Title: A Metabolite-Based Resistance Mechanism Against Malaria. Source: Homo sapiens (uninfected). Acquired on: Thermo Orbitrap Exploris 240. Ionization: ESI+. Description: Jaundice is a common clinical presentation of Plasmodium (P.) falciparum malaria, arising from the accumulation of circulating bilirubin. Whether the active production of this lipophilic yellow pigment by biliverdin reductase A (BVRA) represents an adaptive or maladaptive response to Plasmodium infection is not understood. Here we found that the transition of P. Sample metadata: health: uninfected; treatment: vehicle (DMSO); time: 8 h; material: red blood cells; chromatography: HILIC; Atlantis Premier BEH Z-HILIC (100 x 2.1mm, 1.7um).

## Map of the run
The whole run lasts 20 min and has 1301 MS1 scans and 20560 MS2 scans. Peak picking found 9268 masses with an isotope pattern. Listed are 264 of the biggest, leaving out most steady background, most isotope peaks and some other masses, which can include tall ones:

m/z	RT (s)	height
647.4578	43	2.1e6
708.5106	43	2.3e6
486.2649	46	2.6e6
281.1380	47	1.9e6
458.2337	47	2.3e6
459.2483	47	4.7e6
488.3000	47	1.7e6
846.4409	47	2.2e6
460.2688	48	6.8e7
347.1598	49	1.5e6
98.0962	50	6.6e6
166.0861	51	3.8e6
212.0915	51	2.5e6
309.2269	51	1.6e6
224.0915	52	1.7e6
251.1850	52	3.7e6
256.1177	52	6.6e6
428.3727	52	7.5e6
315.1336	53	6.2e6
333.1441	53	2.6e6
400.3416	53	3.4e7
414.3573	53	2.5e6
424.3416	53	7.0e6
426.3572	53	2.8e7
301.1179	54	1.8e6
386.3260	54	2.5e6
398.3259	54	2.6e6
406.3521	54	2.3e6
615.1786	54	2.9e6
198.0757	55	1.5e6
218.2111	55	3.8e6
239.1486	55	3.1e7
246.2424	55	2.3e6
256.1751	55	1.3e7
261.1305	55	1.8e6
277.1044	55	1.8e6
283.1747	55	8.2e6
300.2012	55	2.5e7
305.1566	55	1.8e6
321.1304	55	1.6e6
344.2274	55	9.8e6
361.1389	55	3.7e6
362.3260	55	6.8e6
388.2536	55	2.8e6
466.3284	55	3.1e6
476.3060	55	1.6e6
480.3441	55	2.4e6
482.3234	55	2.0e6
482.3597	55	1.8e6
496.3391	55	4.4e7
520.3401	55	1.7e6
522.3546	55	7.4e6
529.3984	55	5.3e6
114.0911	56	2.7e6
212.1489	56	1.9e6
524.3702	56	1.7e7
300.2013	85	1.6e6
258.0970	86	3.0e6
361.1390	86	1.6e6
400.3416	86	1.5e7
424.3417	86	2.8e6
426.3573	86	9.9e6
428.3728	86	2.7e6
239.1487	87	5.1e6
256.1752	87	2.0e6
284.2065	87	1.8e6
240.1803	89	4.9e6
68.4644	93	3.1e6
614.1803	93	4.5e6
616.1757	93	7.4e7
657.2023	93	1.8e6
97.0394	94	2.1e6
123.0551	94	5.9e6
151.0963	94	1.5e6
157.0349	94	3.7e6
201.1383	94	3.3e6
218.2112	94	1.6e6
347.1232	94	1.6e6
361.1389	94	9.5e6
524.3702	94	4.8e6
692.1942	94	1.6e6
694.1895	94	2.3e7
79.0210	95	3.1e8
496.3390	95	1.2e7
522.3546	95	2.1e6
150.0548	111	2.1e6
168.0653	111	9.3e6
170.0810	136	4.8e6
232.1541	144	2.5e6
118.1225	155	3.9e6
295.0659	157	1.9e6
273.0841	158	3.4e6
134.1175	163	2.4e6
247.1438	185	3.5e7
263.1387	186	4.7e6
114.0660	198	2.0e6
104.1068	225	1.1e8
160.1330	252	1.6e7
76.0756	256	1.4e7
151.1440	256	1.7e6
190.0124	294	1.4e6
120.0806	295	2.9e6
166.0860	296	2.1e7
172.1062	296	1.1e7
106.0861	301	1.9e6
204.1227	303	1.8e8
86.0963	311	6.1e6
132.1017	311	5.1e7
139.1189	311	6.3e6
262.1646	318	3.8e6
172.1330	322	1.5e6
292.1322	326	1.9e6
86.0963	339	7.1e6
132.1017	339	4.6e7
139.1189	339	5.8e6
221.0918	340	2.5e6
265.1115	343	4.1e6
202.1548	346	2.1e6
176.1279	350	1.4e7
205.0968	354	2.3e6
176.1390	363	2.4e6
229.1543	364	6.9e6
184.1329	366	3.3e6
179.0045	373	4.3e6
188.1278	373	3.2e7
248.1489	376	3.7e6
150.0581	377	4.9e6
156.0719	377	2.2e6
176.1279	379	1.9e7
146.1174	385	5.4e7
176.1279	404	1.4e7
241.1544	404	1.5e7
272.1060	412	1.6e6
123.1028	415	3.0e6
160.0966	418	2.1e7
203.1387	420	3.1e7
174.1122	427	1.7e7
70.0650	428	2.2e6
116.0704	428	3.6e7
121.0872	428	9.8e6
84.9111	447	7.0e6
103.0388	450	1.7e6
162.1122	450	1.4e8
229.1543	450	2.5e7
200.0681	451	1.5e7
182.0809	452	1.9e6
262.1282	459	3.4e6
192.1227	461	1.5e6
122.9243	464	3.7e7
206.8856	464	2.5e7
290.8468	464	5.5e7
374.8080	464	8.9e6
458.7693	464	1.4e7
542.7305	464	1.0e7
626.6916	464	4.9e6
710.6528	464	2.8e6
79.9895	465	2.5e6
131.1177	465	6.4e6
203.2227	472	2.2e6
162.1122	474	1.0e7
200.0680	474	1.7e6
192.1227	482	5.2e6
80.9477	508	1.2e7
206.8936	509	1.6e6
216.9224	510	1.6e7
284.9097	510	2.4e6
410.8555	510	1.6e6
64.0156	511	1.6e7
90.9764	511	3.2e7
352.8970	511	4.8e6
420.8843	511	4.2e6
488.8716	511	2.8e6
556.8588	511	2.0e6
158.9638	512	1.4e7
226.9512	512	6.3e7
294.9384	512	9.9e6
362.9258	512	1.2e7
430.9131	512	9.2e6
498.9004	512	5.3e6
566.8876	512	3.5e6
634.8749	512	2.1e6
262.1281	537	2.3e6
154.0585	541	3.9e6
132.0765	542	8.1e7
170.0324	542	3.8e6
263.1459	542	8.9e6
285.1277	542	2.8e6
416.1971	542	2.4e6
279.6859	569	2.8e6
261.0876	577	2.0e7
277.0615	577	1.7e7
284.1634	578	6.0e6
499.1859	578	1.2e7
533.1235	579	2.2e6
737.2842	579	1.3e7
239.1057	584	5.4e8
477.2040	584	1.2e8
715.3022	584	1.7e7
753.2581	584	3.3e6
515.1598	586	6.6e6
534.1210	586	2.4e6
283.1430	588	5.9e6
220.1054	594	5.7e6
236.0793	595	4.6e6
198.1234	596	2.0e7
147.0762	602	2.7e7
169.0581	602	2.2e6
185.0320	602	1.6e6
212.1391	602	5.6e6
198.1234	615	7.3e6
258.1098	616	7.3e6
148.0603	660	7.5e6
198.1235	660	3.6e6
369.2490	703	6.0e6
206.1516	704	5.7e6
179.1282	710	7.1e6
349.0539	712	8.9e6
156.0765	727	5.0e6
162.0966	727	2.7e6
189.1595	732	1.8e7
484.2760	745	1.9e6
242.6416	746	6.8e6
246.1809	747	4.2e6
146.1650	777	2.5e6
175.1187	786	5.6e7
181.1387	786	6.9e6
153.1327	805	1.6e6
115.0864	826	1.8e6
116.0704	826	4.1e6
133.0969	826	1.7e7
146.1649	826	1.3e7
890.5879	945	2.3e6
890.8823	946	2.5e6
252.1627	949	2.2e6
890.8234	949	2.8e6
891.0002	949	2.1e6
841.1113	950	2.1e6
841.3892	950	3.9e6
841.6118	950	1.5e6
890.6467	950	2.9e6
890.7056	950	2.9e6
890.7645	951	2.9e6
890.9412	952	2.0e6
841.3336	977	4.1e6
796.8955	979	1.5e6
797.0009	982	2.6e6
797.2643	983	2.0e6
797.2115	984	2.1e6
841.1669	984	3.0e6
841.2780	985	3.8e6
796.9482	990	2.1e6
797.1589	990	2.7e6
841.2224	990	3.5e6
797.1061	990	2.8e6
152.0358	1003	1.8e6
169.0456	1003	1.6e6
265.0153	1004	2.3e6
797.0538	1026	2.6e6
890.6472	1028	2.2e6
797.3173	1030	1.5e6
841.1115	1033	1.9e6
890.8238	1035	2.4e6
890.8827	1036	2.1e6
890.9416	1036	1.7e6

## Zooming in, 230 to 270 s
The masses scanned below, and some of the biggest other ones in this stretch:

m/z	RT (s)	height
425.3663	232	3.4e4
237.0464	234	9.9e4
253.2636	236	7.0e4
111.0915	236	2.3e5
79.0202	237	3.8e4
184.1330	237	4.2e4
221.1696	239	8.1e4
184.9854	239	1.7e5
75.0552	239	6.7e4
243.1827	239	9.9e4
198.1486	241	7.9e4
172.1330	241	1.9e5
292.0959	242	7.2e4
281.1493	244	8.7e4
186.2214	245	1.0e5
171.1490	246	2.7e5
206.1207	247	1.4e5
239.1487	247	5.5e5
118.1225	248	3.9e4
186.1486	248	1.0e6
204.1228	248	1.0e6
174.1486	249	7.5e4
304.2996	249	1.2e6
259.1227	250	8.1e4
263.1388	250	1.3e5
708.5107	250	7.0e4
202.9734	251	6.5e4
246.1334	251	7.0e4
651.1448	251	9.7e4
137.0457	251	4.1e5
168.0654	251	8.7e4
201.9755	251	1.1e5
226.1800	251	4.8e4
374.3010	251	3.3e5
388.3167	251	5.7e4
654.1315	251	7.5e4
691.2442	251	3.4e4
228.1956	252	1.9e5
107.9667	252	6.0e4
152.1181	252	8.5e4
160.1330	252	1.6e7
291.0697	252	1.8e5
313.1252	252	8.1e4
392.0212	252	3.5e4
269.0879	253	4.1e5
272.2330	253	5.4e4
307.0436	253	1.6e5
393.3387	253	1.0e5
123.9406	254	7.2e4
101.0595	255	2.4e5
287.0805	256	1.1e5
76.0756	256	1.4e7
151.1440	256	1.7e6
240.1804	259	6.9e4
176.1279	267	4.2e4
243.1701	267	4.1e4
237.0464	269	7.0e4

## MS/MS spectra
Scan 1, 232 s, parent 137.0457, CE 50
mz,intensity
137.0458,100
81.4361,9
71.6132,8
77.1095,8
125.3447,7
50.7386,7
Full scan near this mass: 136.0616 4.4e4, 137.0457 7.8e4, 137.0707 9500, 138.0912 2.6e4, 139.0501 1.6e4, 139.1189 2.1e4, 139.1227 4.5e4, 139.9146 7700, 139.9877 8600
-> The ion is C5H5N4O+. This scan alone may not settle the call.

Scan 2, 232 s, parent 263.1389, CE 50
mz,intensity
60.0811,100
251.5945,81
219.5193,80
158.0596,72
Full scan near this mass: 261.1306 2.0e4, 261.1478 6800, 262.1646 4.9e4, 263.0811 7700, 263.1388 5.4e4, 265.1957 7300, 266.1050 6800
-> Tentative composition C14H19N2O3+. This scan alone may not settle the call. (p = 0.81).
Assigned peaks: 60.0811 C3H10N+; 158.0596 C10H8NO+

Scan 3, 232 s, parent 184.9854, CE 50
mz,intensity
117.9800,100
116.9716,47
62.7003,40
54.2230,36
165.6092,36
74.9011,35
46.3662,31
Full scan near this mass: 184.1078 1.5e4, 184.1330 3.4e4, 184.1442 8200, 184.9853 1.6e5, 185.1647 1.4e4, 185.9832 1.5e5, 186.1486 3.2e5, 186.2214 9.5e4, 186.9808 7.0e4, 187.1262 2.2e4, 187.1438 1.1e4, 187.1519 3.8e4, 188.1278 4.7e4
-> Reads as inorganic or metal-containing ion. This scan alone may not settle the call. (p = 0.78)

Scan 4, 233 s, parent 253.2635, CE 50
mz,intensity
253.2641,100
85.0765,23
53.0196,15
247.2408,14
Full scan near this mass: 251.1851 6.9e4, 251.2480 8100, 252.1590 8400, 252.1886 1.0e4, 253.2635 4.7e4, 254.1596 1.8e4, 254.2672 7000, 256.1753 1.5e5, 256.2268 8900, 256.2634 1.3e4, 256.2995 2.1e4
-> Tentative composition C16H33N2+.

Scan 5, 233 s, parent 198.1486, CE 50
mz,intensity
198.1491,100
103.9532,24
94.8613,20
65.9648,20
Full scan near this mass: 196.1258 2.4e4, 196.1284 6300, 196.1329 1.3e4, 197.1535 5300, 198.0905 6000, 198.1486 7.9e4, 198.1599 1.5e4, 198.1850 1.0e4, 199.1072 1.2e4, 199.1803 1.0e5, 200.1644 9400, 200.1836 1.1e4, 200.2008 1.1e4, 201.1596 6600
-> Tentative composition C11H20NO2+.

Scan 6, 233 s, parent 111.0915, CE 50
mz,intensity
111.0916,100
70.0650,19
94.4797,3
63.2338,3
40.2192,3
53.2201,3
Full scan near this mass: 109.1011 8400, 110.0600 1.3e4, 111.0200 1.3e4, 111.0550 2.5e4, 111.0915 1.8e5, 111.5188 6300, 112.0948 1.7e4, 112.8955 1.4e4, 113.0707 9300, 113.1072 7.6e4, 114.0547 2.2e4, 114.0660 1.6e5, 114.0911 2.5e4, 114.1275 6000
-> The ion is C6H11N2+. This scan alone may not settle the call. (p = 0.97).
Assigned peaks: 70.0650 C4H8N+; 111.0916 precursor

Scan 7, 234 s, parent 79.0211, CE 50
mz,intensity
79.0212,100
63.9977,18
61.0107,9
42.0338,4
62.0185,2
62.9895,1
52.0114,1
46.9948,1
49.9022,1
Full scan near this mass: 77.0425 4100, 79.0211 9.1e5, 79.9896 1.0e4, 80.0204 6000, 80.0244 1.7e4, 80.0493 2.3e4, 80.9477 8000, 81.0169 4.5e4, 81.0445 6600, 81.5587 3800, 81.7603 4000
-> [M+H]+ of C2H6OS, probably Dimethyl sulfoxide, C[S+](C)[O-]. (p = 0.77).
Assigned peaks: 46.9948 CH3S+; 61.0107 C2H5S+; 62.9895 CH3OS+; 79.0212 precursor
Possible structures for C2H6OS [M+H]+ (probability): Dimethyl sulfoxide, C[S+](C)[O-] (0.77); other (0.23)

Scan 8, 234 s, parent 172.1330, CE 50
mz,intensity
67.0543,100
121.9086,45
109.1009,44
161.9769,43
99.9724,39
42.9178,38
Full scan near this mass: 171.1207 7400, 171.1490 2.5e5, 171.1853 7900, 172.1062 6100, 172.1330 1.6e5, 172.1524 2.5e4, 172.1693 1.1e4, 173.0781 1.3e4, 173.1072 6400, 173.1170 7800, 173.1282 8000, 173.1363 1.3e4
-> The ion is C9H18NO2+. Some main peaks are unassigned, so the spectrum may be mixed.

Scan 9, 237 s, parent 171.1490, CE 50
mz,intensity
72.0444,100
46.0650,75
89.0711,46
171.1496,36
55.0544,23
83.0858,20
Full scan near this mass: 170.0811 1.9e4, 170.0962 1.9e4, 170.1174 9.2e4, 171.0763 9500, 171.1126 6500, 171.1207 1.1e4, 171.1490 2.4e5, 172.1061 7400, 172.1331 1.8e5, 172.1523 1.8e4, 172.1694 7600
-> [M+H]+ of C9H18N2O: 3-Cyclohexyl-1,1-dimethylurea, CN(C)C(=O)NC1CCCCC1. (p = 0.92). Likely class: Organic carbonic acids and derivatives.
Assigned peaks: 46.0650 C2H8N+; 55.0544 C4H7+; 72.0444 C3H6NO+; 83.0858 C6H11+ (*C1CCCCC1); 89.0711 C3H9N2O+; 171.1496 precursor
Possible structures for C9H18N2O [M+H]+ (probability): 3-Cyclohexyl-1,1-dimethylurea, CN(C)C(=O)NC1CCCCC1 (0.92); other (0.08)

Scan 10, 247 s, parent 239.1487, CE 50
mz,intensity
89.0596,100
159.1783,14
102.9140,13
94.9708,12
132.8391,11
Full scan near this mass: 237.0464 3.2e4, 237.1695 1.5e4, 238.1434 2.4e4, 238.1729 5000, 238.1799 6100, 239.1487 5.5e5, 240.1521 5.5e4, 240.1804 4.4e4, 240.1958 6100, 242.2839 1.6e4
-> The ion is C10H23O6+. (p = 0.94).
Assigned peaks: 89.0596 C4H9O2+
Possible structures for C10H22O6 [M+H]+ (probability): pentaethylene glycol, OCCOCCOCCOCCOCCO (0.50); other (0.50)

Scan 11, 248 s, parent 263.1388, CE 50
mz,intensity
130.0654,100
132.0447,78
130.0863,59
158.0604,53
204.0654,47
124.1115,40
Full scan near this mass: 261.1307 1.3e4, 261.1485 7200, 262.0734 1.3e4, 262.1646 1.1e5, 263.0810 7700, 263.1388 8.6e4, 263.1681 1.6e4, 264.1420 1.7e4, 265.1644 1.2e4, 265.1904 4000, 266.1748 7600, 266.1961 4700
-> Tentative composition C14H19N2O3+. (p = 0.74).
Assigned peaks: 124.1115 C8H14N+; 130.0654 C9H8N+; 130.0863 C6H12NO2+; 132.0447 C8H6NO+; 158.0604 C10H8NO+; 204.0654 C11H10NO3+

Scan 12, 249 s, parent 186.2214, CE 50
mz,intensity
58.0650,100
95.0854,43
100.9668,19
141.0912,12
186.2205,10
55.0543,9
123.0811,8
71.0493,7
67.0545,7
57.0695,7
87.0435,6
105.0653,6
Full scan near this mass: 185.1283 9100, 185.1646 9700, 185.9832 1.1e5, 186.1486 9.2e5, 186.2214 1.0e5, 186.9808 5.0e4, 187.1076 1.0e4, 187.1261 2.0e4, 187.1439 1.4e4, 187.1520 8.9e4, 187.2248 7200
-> The ion is C12H28N+. (p = 0.99).
Assigned peaks: 55.0543 C4H7+; 57.0695 C4H9+; 58.0650 C3H8N+; 186.2205 precursor

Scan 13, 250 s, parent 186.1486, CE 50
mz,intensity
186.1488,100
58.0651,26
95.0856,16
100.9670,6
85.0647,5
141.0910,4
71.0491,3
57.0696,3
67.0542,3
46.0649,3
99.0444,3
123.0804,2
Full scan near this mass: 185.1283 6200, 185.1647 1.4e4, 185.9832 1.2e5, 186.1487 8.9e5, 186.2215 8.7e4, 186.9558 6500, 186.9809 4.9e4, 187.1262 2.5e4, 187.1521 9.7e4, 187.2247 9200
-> Ion C10H20NO2+, likely [M+H]+ of C10H19NO2; structure open. (p = 0.95).
Assigned peaks: 46.0649 C2H8N+; 57.0696 C4H9+; 58.0651 C3H8N+; 67.0542 C5H7+; 71.0491 C4H7O+; 85.0647 C5H9O+; 95.0856 C7H11+; 99.0444 C5H7O2+; 123.0804 C8H11O+; 141.0910 C8H13O2+; 186.1488 precursor

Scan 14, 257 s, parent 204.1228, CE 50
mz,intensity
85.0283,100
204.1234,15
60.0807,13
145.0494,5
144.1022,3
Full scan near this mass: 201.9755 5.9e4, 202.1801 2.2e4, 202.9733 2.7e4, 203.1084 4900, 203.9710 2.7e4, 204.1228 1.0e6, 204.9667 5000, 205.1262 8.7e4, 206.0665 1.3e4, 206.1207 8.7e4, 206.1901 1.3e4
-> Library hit: Acetylcarnitine; C9H17NO4; [M+H]+; C[N+](C)(C)CC(CC(=O)[O-])OC(C)=O. (Lipids and lipid-like molecules > Fatty Acyls).
Assigned peaks: 60.0807 C3H10N+ protonated trimethylamine; 85.0283 C4H5O2+ acylcarnitine marker; 144.1022 C7H14NO2+; 145.0494 C6H9O4+; 204.1234 precursor

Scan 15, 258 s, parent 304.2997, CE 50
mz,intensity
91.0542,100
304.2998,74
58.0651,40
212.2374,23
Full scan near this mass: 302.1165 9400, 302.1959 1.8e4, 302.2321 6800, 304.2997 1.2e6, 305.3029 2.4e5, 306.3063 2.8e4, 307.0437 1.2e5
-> The ion is C21H38N+. (p = 1.00). Likely class: Benzene and substituted derivatives.
Assigned peaks: 58.0651 C3H8N+; 91.0542 C7H7+; 212.2374 C14H30N+; 304.2998 precursor

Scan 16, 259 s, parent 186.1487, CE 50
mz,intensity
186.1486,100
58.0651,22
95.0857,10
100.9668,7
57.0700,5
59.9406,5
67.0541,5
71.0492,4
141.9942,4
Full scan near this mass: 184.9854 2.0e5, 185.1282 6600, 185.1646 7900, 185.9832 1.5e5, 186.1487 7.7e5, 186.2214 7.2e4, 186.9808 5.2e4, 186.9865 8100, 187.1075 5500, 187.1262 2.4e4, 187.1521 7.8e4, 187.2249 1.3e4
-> The ion is C10H20NO2+. (p = 1.00).
Assigned peaks: 57.0700 C4H9+; 58.0651 C3H8N+; 67.0541 C5H7+; 71.0492 C4H7O+; 95.0857 C7H11+; 186.1486 precursor

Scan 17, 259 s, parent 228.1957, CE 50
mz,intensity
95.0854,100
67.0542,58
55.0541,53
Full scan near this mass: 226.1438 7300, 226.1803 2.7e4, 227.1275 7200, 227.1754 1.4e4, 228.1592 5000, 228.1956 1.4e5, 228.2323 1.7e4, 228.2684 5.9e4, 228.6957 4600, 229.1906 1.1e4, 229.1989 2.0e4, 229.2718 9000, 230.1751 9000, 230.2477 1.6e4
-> The ion is C13H26NO2+. (p = 0.99).
Assigned peaks: 55.0541 C4H7+; 67.0542 C5H7+; 95.0854 C7H11+

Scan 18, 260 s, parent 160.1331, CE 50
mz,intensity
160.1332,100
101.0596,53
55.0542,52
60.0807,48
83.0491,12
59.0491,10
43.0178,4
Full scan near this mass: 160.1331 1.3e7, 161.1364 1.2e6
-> The ion is C8H18NO2+. (p = 1.00).
Assigned peaks: 43.0178 C2H3O+; 55.0542 C4H7+; 59.0491 C3H7O+; 60.0807 C3H10N+; 83.0491 C5H7O+; 101.0596 C5H9O2+; 160.1332 precursor

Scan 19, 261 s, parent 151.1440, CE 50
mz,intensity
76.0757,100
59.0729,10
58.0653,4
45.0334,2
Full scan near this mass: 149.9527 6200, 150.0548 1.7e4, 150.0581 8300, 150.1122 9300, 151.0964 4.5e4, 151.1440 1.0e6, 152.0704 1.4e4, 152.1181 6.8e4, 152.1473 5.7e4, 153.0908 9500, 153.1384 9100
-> The ion is C6H19N2O2+. (p = 1.00). Likely class: Organonitrogen compounds.
Assigned peaks: 58.0653 C3H8N+; 76.0757 C3H10NO+

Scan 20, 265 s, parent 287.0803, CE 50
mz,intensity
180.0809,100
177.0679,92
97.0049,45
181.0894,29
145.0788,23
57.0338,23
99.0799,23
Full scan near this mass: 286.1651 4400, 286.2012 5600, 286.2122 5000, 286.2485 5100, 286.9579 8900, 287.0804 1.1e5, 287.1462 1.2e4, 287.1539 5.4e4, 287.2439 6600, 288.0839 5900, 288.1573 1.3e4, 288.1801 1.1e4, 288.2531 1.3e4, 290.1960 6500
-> Tentative composition C9H21O6P2+. (p = 0.70).
Assigned peaks: 57.0338 C3H5O+; 97.0049 CH6O3P+; 99.0799 C6H11O+; 177.0679 C7H14O3P+
Possible structures for C9H20O6P2 [M+H]+ (probability): CCC1(COP(C)(=O)OC)COP(C)(=O)OC1 (0.37); other (0.63)

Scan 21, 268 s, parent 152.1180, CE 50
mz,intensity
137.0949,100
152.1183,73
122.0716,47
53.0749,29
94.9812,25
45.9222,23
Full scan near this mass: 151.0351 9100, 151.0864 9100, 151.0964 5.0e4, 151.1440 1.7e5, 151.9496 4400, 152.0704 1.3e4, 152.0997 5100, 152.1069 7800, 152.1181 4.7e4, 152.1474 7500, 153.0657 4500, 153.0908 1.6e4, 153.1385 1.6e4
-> Ion C8H14N3+, likely [M+H]+ of C8H13N3; structure open. (p = 0.89).
Assigned peaks: 122.0716 C6H8N3+; 137.0949 C7H11N3+•; 152.1183 precursor
Possible structures for C8H13N3 [M+H]+ (probability): 4-tert-butylpyrimidin-2-amine, CC(C)(C)c1ccnc(N)n1 (0.07); 2,4-dimethylbenzene-1,3,5-triamine, Cc1c(N)cc(N)c(C)c1N (0.05); other (0.88)

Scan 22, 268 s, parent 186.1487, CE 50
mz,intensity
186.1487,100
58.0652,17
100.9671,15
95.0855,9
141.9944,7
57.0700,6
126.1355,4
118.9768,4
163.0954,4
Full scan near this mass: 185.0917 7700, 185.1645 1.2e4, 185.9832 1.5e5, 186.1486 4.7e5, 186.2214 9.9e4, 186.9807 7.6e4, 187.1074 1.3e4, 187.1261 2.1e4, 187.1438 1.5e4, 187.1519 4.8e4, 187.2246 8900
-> The ion is C10H20NO2+. This scan alone may not settle the call.

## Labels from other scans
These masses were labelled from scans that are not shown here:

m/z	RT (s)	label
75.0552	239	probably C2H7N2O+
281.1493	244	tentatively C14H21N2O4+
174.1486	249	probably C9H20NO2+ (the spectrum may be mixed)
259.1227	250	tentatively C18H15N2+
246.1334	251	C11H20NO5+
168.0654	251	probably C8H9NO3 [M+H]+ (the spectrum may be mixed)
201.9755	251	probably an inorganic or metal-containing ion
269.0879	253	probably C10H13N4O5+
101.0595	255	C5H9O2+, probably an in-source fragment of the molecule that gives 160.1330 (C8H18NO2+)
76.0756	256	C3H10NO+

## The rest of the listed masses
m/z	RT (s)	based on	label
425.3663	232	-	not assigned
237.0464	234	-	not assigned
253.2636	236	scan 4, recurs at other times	tentatively C16H33N2+ (perhaps background, or a peak's tail)
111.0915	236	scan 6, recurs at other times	probably C6H11N2+ (perhaps background, or a peak's tail)
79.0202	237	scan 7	likely Dimethyl sulfoxide, C2H6OS [M+H]+, usually a lab contaminant
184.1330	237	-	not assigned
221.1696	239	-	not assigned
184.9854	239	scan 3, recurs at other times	probably an inorganic or metal-containing ion (perhaps background, or a peak's tail)
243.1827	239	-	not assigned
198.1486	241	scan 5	tentatively C11H20NO2+
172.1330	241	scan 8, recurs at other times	probably C9H18NO2+ (the spectrum may be mixed) (perhaps background, or a peak's tail)
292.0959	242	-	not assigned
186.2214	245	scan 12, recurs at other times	C12H28N+ (perhaps background, or a peak's tail)
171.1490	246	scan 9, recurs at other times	3-Cyclohexyl-1,1-dimethylurea, C9H18N2O [M+H]+ (perhaps background, or a peak's tail)
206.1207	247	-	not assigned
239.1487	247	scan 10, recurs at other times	C10H23O6+ (perhaps background, or a peak's tail)
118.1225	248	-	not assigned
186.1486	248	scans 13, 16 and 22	probably C10H19NO2 [M+H]+
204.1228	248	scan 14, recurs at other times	putatively Acetylcarnitine, C9H17NO4 [M+H]+ (perhaps background, or a peak's tail)
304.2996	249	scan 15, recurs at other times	C21H38N+ (perhaps background, or a peak's tail)
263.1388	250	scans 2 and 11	tentatively C14H19N2O3+
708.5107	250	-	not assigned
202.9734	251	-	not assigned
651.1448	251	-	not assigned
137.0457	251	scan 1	probably C5H5N4O+
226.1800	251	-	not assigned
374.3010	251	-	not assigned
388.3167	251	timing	probably [2M+NH4]+ of the molecule that gives 186.1486 (C10H19NO2)
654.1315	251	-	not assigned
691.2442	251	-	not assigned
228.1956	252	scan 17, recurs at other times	C13H26NO2+ (perhaps background, or a peak's tail)
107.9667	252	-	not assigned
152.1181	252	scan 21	probably C8H13N3 [M+H]+
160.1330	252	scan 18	C8H18NO2+
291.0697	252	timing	probably [M+Na]+ of the molecule that gives 269.0879 (C10H12N4O5)
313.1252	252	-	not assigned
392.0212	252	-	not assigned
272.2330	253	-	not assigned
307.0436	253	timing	probably [M+K]+ of the molecule that gives 269.0879 (C10H12N4O5)
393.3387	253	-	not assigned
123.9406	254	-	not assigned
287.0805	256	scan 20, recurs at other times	tentatively C9H21O6P2+ (perhaps background, or a peak's tail)
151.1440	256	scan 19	C6H19N2O2+
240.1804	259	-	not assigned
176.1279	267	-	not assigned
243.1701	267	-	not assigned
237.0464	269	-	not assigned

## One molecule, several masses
- At 248 s, 2 masses probably come from one molecule, C10H19NO2: 186.1486 [M+H]+ and 388.3167 [2M+NH4]+.
- At 253 s, 3 masses probably come from one molecule, C10H12N4O5: 269.0879 [M+H]+, 291.0697 [M+Na]+ and 307.0436 [M+K]+.